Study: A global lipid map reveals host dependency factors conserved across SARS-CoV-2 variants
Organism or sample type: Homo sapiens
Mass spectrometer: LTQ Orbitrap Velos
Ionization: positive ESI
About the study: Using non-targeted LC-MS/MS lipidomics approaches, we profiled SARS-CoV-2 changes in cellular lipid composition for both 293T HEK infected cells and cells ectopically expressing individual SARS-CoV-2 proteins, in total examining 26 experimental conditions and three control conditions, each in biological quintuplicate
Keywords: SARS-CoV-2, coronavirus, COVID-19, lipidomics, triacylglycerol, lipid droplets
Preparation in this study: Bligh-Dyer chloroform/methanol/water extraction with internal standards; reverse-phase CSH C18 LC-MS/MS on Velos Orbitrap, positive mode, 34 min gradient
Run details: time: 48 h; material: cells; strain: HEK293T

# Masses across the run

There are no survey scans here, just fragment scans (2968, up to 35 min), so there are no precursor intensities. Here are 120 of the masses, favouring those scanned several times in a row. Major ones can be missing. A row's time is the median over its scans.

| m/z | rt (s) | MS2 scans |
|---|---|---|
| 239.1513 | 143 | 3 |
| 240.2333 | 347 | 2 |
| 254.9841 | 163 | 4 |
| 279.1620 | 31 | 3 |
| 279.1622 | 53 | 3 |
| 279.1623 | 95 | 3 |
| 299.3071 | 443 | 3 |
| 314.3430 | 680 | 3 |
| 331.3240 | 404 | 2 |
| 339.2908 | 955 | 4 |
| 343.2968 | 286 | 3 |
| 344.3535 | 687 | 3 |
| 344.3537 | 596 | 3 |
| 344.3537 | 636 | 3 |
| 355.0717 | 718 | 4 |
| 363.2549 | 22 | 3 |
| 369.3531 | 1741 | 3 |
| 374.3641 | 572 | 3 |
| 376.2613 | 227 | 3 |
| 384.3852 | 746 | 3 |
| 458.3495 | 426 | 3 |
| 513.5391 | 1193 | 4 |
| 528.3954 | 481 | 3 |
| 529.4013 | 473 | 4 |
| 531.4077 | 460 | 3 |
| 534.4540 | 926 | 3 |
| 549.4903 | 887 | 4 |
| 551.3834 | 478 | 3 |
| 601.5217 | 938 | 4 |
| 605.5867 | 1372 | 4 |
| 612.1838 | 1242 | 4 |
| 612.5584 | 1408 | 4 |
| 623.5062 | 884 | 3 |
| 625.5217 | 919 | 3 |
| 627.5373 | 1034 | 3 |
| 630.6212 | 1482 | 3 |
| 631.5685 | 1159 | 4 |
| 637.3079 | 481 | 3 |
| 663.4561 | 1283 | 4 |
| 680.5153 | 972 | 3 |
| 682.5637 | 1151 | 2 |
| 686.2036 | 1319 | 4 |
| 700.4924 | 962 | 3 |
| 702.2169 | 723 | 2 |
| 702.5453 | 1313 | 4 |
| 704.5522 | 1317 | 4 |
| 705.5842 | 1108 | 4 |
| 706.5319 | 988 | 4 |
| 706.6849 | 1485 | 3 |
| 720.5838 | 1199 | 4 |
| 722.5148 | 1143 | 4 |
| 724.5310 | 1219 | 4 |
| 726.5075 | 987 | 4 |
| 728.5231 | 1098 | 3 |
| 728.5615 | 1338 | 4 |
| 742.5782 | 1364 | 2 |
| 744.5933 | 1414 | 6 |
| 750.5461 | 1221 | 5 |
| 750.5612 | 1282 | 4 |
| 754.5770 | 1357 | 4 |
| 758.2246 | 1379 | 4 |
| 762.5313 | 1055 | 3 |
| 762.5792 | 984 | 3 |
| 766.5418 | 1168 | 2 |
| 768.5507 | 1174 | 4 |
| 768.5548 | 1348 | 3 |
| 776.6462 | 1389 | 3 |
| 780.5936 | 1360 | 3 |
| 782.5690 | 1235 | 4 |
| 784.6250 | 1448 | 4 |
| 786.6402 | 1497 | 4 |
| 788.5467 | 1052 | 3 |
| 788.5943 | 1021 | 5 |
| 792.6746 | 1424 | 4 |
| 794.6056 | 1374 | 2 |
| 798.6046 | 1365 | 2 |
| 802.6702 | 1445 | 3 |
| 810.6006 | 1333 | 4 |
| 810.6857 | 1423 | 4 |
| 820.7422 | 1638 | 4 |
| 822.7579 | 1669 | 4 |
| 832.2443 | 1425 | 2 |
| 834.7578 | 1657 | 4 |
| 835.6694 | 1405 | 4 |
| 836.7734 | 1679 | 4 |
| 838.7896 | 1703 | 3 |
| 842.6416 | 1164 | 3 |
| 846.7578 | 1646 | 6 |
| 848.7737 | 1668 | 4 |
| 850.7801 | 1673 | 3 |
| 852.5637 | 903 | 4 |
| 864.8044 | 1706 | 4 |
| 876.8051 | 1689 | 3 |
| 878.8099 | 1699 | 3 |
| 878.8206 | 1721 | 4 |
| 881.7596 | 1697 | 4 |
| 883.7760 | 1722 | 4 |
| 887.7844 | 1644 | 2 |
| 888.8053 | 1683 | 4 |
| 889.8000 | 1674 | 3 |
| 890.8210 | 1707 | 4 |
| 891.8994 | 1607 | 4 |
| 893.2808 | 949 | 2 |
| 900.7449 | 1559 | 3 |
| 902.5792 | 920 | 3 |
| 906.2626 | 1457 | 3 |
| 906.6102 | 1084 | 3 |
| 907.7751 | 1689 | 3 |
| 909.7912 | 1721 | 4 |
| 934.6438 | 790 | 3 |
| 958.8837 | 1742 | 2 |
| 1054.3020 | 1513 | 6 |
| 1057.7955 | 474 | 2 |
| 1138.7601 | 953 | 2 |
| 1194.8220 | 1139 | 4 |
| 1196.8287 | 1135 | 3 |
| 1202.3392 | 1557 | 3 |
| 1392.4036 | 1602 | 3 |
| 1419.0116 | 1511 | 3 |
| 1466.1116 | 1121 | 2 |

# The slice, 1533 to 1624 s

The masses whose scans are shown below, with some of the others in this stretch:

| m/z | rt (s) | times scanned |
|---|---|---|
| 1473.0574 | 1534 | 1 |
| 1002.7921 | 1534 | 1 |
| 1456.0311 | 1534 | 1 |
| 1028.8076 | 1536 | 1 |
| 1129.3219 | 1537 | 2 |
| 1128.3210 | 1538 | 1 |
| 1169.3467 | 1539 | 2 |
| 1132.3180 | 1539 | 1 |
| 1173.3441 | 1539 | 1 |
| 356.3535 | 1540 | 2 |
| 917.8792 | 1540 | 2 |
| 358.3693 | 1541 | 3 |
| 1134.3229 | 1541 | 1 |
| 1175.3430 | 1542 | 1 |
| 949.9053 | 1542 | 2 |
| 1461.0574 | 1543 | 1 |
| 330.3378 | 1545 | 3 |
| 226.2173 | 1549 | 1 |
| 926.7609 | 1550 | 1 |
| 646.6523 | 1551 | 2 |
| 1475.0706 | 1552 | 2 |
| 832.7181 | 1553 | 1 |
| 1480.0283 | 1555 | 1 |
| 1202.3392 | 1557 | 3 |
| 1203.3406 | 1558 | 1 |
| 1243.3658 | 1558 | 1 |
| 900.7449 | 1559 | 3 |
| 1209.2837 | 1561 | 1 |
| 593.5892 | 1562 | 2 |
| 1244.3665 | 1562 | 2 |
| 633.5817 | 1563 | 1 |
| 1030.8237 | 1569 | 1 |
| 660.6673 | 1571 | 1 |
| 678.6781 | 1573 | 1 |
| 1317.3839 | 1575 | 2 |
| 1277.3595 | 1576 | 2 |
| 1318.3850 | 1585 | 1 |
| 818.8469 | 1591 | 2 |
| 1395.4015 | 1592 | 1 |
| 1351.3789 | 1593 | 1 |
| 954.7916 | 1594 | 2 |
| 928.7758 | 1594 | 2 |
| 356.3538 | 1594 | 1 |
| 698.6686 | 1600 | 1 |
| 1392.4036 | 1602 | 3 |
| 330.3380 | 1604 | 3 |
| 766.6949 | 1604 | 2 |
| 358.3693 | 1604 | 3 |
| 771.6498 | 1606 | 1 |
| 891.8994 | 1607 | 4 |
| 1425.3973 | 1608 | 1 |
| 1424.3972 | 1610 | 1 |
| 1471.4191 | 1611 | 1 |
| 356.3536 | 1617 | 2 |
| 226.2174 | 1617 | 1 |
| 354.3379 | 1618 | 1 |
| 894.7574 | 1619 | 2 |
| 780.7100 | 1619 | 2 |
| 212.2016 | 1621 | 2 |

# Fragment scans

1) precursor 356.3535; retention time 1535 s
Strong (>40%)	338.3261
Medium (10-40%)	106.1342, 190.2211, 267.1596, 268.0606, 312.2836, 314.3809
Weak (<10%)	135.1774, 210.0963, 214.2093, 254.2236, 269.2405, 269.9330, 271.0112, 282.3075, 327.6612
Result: Ion formula C22H46NO2+; adduct and structure open. Some main peaks are unassigned, so the spectrum may be mixed.

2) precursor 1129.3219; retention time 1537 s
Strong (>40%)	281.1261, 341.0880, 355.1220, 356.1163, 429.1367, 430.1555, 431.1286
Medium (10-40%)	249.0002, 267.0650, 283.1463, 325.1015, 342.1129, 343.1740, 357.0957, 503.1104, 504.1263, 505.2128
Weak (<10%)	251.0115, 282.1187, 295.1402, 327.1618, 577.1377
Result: Reads as siloxane background ion. A better scan would help confirm this. (p = 0.93)

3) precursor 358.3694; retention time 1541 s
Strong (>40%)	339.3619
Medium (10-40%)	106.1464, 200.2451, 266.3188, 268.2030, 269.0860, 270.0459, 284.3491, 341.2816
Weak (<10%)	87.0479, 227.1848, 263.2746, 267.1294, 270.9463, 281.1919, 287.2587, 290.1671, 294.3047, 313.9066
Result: Tentative composition C22H48NO2+. Some main peaks are unassigned, so the spectrum may be mixed.

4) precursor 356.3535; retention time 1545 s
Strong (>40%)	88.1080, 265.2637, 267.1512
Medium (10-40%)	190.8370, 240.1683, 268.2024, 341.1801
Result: Ion formula C22H46NO2+; adduct and structure open. Some main peaks are unassigned, so the spectrum may be mixed.

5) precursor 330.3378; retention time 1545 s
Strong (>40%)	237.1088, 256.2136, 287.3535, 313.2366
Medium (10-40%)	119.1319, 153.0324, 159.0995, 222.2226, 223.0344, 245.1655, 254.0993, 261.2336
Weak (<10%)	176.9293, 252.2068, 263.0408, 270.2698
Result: Tentative composition C20H44NO2+. Some main peaks are unassigned, so the spectrum may be mixed.

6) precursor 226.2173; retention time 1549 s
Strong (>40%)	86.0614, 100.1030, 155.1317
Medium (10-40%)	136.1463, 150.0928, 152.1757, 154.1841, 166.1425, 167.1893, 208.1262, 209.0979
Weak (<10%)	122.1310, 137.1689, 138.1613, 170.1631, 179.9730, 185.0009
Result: Tentative composition C14H28NO+. A better scan would help confirm this. Some main peaks are unassigned, so the spectrum may be mixed.

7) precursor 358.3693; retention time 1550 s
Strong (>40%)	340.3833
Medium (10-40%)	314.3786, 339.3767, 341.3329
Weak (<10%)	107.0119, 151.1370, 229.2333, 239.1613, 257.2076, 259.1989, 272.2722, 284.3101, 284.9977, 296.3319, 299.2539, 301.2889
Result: Ion formula C22H48NO2+; adduct and structure open. Some main peaks are unassigned, so the spectrum may be mixed.

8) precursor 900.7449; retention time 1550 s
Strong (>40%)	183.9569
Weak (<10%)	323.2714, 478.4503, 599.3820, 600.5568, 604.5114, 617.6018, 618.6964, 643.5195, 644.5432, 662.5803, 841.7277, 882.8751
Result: Tentative composition C52H103NO8P+. A better scan would help confirm this. (p = 0.69).
Annotated peaks:
  m/z 617.6018 C38H82O3P+

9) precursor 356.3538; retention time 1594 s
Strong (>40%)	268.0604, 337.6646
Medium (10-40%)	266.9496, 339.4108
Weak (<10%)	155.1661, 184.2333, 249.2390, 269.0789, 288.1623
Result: Ion formula C22H46NO2+; adduct and structure open. Some main peaks are unassigned, so the spectrum may be mixed.

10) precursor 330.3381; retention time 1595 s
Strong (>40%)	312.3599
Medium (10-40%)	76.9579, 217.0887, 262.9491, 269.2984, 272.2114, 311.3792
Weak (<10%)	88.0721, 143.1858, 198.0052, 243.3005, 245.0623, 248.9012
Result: Tentative composition C20H44NO2+. Some main peaks are unassigned, so the spectrum may be mixed.

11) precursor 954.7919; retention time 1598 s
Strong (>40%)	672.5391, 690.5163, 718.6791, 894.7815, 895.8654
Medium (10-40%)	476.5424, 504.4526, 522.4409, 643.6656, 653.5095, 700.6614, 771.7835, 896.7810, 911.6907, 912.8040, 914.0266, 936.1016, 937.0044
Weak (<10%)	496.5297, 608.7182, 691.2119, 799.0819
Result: Tentative composition C56H109NO8P+. Another ion of the same compound would help confirm this.

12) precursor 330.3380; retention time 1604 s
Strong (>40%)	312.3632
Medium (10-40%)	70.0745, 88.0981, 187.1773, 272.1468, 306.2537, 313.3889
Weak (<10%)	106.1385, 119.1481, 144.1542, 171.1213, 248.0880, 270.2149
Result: Tentative composition C20H44NO2+. Some main peaks are unassigned, so the spectrum may be mixed.

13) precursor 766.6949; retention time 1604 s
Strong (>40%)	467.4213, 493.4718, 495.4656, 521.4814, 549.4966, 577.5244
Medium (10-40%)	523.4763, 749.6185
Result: Tentative composition C47H92NO6+.

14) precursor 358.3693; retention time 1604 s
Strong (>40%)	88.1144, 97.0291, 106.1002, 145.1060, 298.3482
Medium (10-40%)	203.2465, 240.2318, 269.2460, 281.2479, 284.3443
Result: Ion formula C22H48NO2+; adduct and structure open.

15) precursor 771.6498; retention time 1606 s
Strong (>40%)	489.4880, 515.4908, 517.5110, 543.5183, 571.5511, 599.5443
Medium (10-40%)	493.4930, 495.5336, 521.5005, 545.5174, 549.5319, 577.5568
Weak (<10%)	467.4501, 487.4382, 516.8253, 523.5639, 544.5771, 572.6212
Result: Ion formula C47H88NaO6+; adduct and structure open. Another ion of the same compound would help confirm this.

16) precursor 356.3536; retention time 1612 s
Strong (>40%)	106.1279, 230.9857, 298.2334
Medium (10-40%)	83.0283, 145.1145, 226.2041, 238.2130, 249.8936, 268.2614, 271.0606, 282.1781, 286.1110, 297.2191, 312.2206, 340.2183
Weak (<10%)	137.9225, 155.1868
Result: Ion formula C22H46NO2+; adduct and structure open.

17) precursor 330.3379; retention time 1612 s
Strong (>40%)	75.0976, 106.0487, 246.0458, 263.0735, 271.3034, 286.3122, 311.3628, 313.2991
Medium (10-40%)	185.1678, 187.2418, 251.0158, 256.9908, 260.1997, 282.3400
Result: Ion formula C20H44NO2+; adduct and structure open. Some main peaks are unassigned, so the spectrum may be mixed.

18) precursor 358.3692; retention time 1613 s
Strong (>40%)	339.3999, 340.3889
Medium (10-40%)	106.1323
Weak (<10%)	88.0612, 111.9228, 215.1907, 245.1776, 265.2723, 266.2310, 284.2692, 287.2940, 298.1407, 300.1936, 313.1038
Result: Tentative composition C22H48NO2+. Some main peaks are unassigned, so the spectrum may be mixed.

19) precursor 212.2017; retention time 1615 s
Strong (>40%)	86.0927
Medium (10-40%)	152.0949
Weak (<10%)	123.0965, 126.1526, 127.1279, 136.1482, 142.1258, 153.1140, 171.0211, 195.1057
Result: Tentative composition C13H26NO+. Some main peaks are unassigned, so the spectrum may be mixed.

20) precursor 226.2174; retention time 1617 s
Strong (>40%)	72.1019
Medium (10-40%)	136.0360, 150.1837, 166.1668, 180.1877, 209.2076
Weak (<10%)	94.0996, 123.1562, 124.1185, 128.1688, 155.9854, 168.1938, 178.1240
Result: Tentative composition C14H28NO+. A better scan would help confirm this. Some main peaks are unassigned, so the spectrum may be mixed.

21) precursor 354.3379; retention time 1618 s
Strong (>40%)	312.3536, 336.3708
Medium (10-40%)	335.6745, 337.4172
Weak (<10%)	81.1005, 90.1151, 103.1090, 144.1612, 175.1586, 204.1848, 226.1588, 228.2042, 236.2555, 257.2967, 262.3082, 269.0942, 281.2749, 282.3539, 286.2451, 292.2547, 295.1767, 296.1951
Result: Tentative composition C22H44NO2+. A better scan would help confirm this. Some main peaks are unassigned, so the spectrum may be mixed.

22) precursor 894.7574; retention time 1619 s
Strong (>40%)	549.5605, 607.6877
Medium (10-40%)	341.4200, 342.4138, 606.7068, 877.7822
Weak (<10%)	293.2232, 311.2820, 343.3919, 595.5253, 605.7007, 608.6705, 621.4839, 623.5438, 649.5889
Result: Tentative composition C57H100NO6+.

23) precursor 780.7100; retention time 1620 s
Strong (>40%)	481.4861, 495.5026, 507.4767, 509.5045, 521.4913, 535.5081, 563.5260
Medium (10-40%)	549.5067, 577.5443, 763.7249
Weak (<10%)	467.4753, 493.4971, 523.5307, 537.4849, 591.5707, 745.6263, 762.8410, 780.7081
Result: Tentative composition C48H94NO6+.

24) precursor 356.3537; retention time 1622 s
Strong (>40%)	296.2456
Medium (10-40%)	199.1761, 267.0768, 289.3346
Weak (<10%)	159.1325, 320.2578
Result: Ion formula C22H46NO2+; adduct and structure open. Some main peaks are unassigned, so the spectrum may be mixed.

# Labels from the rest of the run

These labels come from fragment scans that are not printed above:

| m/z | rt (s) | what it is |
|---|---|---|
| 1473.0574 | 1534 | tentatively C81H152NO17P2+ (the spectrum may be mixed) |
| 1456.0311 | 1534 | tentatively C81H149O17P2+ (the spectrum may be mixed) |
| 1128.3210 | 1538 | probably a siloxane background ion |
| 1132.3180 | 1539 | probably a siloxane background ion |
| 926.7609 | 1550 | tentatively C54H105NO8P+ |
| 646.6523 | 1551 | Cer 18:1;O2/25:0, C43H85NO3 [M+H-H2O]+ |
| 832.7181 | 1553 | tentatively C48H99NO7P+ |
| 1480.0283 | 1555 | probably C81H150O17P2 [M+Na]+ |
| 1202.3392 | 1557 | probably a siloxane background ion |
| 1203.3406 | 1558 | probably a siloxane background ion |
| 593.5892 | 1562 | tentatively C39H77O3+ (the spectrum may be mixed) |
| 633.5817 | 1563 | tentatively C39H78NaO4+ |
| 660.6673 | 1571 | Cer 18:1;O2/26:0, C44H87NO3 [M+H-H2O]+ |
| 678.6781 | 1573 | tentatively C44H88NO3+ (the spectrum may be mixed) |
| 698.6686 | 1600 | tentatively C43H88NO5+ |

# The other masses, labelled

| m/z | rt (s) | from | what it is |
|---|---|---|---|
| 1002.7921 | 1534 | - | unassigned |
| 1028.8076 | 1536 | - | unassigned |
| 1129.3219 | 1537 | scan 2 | probably a siloxane background ion |
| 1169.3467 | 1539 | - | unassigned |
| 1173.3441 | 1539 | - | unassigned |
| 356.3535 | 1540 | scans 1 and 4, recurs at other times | probably C22H46NO2+ (the spectrum may be mixed) (perhaps background, or a peak's tail) |
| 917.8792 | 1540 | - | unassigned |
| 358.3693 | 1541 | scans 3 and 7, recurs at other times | tentatively C22H48NO2+ (the spectrum may be mixed) (perhaps background, or a peak's tail) |
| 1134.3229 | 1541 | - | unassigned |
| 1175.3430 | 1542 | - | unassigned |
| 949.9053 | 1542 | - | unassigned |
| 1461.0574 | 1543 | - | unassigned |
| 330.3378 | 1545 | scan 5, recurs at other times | tentatively C20H44NO2+ (the spectrum may be mixed) (perhaps background, or a peak's tail) |
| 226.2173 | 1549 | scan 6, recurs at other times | tentatively C14H28NO+ (the spectrum may be mixed) (perhaps background, or a peak's tail) |
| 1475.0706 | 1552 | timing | probably [M+NH4]+ of the molecule that gives 1480.0283 (C81H150O17P2) |
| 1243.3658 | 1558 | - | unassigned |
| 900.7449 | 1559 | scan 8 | tentatively C52H103NO8P+ |
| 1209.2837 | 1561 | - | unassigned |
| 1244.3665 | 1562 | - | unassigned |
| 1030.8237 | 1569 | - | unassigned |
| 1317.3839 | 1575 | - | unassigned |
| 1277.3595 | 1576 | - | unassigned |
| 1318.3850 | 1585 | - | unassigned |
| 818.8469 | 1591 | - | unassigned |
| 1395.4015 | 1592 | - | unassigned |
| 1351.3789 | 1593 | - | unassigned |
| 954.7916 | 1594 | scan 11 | tentatively C56H109NO8P+ |
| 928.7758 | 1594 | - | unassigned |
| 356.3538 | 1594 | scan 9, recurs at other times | probably C22H46NO2+ (the spectrum may be mixed) (perhaps background, or a peak's tail) |
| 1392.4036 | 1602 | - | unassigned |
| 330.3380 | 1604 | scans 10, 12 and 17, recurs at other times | tentatively C20H44NO2+ (the spectrum may be mixed) (perhaps background, or a peak's tail) |
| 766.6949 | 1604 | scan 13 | tentatively C47H92NO6+ |
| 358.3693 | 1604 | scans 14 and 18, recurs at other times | probably C22H48NO2+ (perhaps background, or a peak's tail) |
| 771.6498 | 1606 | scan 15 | probably C47H88NaO6+ |
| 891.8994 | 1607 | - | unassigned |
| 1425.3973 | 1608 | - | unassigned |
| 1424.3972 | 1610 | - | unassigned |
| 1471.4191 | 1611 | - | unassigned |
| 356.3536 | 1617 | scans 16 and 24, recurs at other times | probably C22H46NO2+ (perhaps background, or a peak's tail) |
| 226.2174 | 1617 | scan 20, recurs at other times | tentatively C14H28NO+ (the spectrum may be mixed) (perhaps background, or a peak's tail) |
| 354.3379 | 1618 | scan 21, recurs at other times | tentatively C22H44NO2+ (the spectrum may be mixed) (perhaps background, or a peak's tail) |
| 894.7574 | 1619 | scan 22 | tentatively C57H100NO6+ |
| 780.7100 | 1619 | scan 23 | tentatively C48H94NO6+ |
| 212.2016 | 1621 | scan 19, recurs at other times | tentatively C13H26NO+ (the spectrum may be mixed) (perhaps background, or a peak's tail) |

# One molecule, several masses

- At 1555 s, 2 masses probably come from one molecule, C81H150O17P2: 1480.0283 [M+Na]+ and 1475.0706 [M+NH4]+.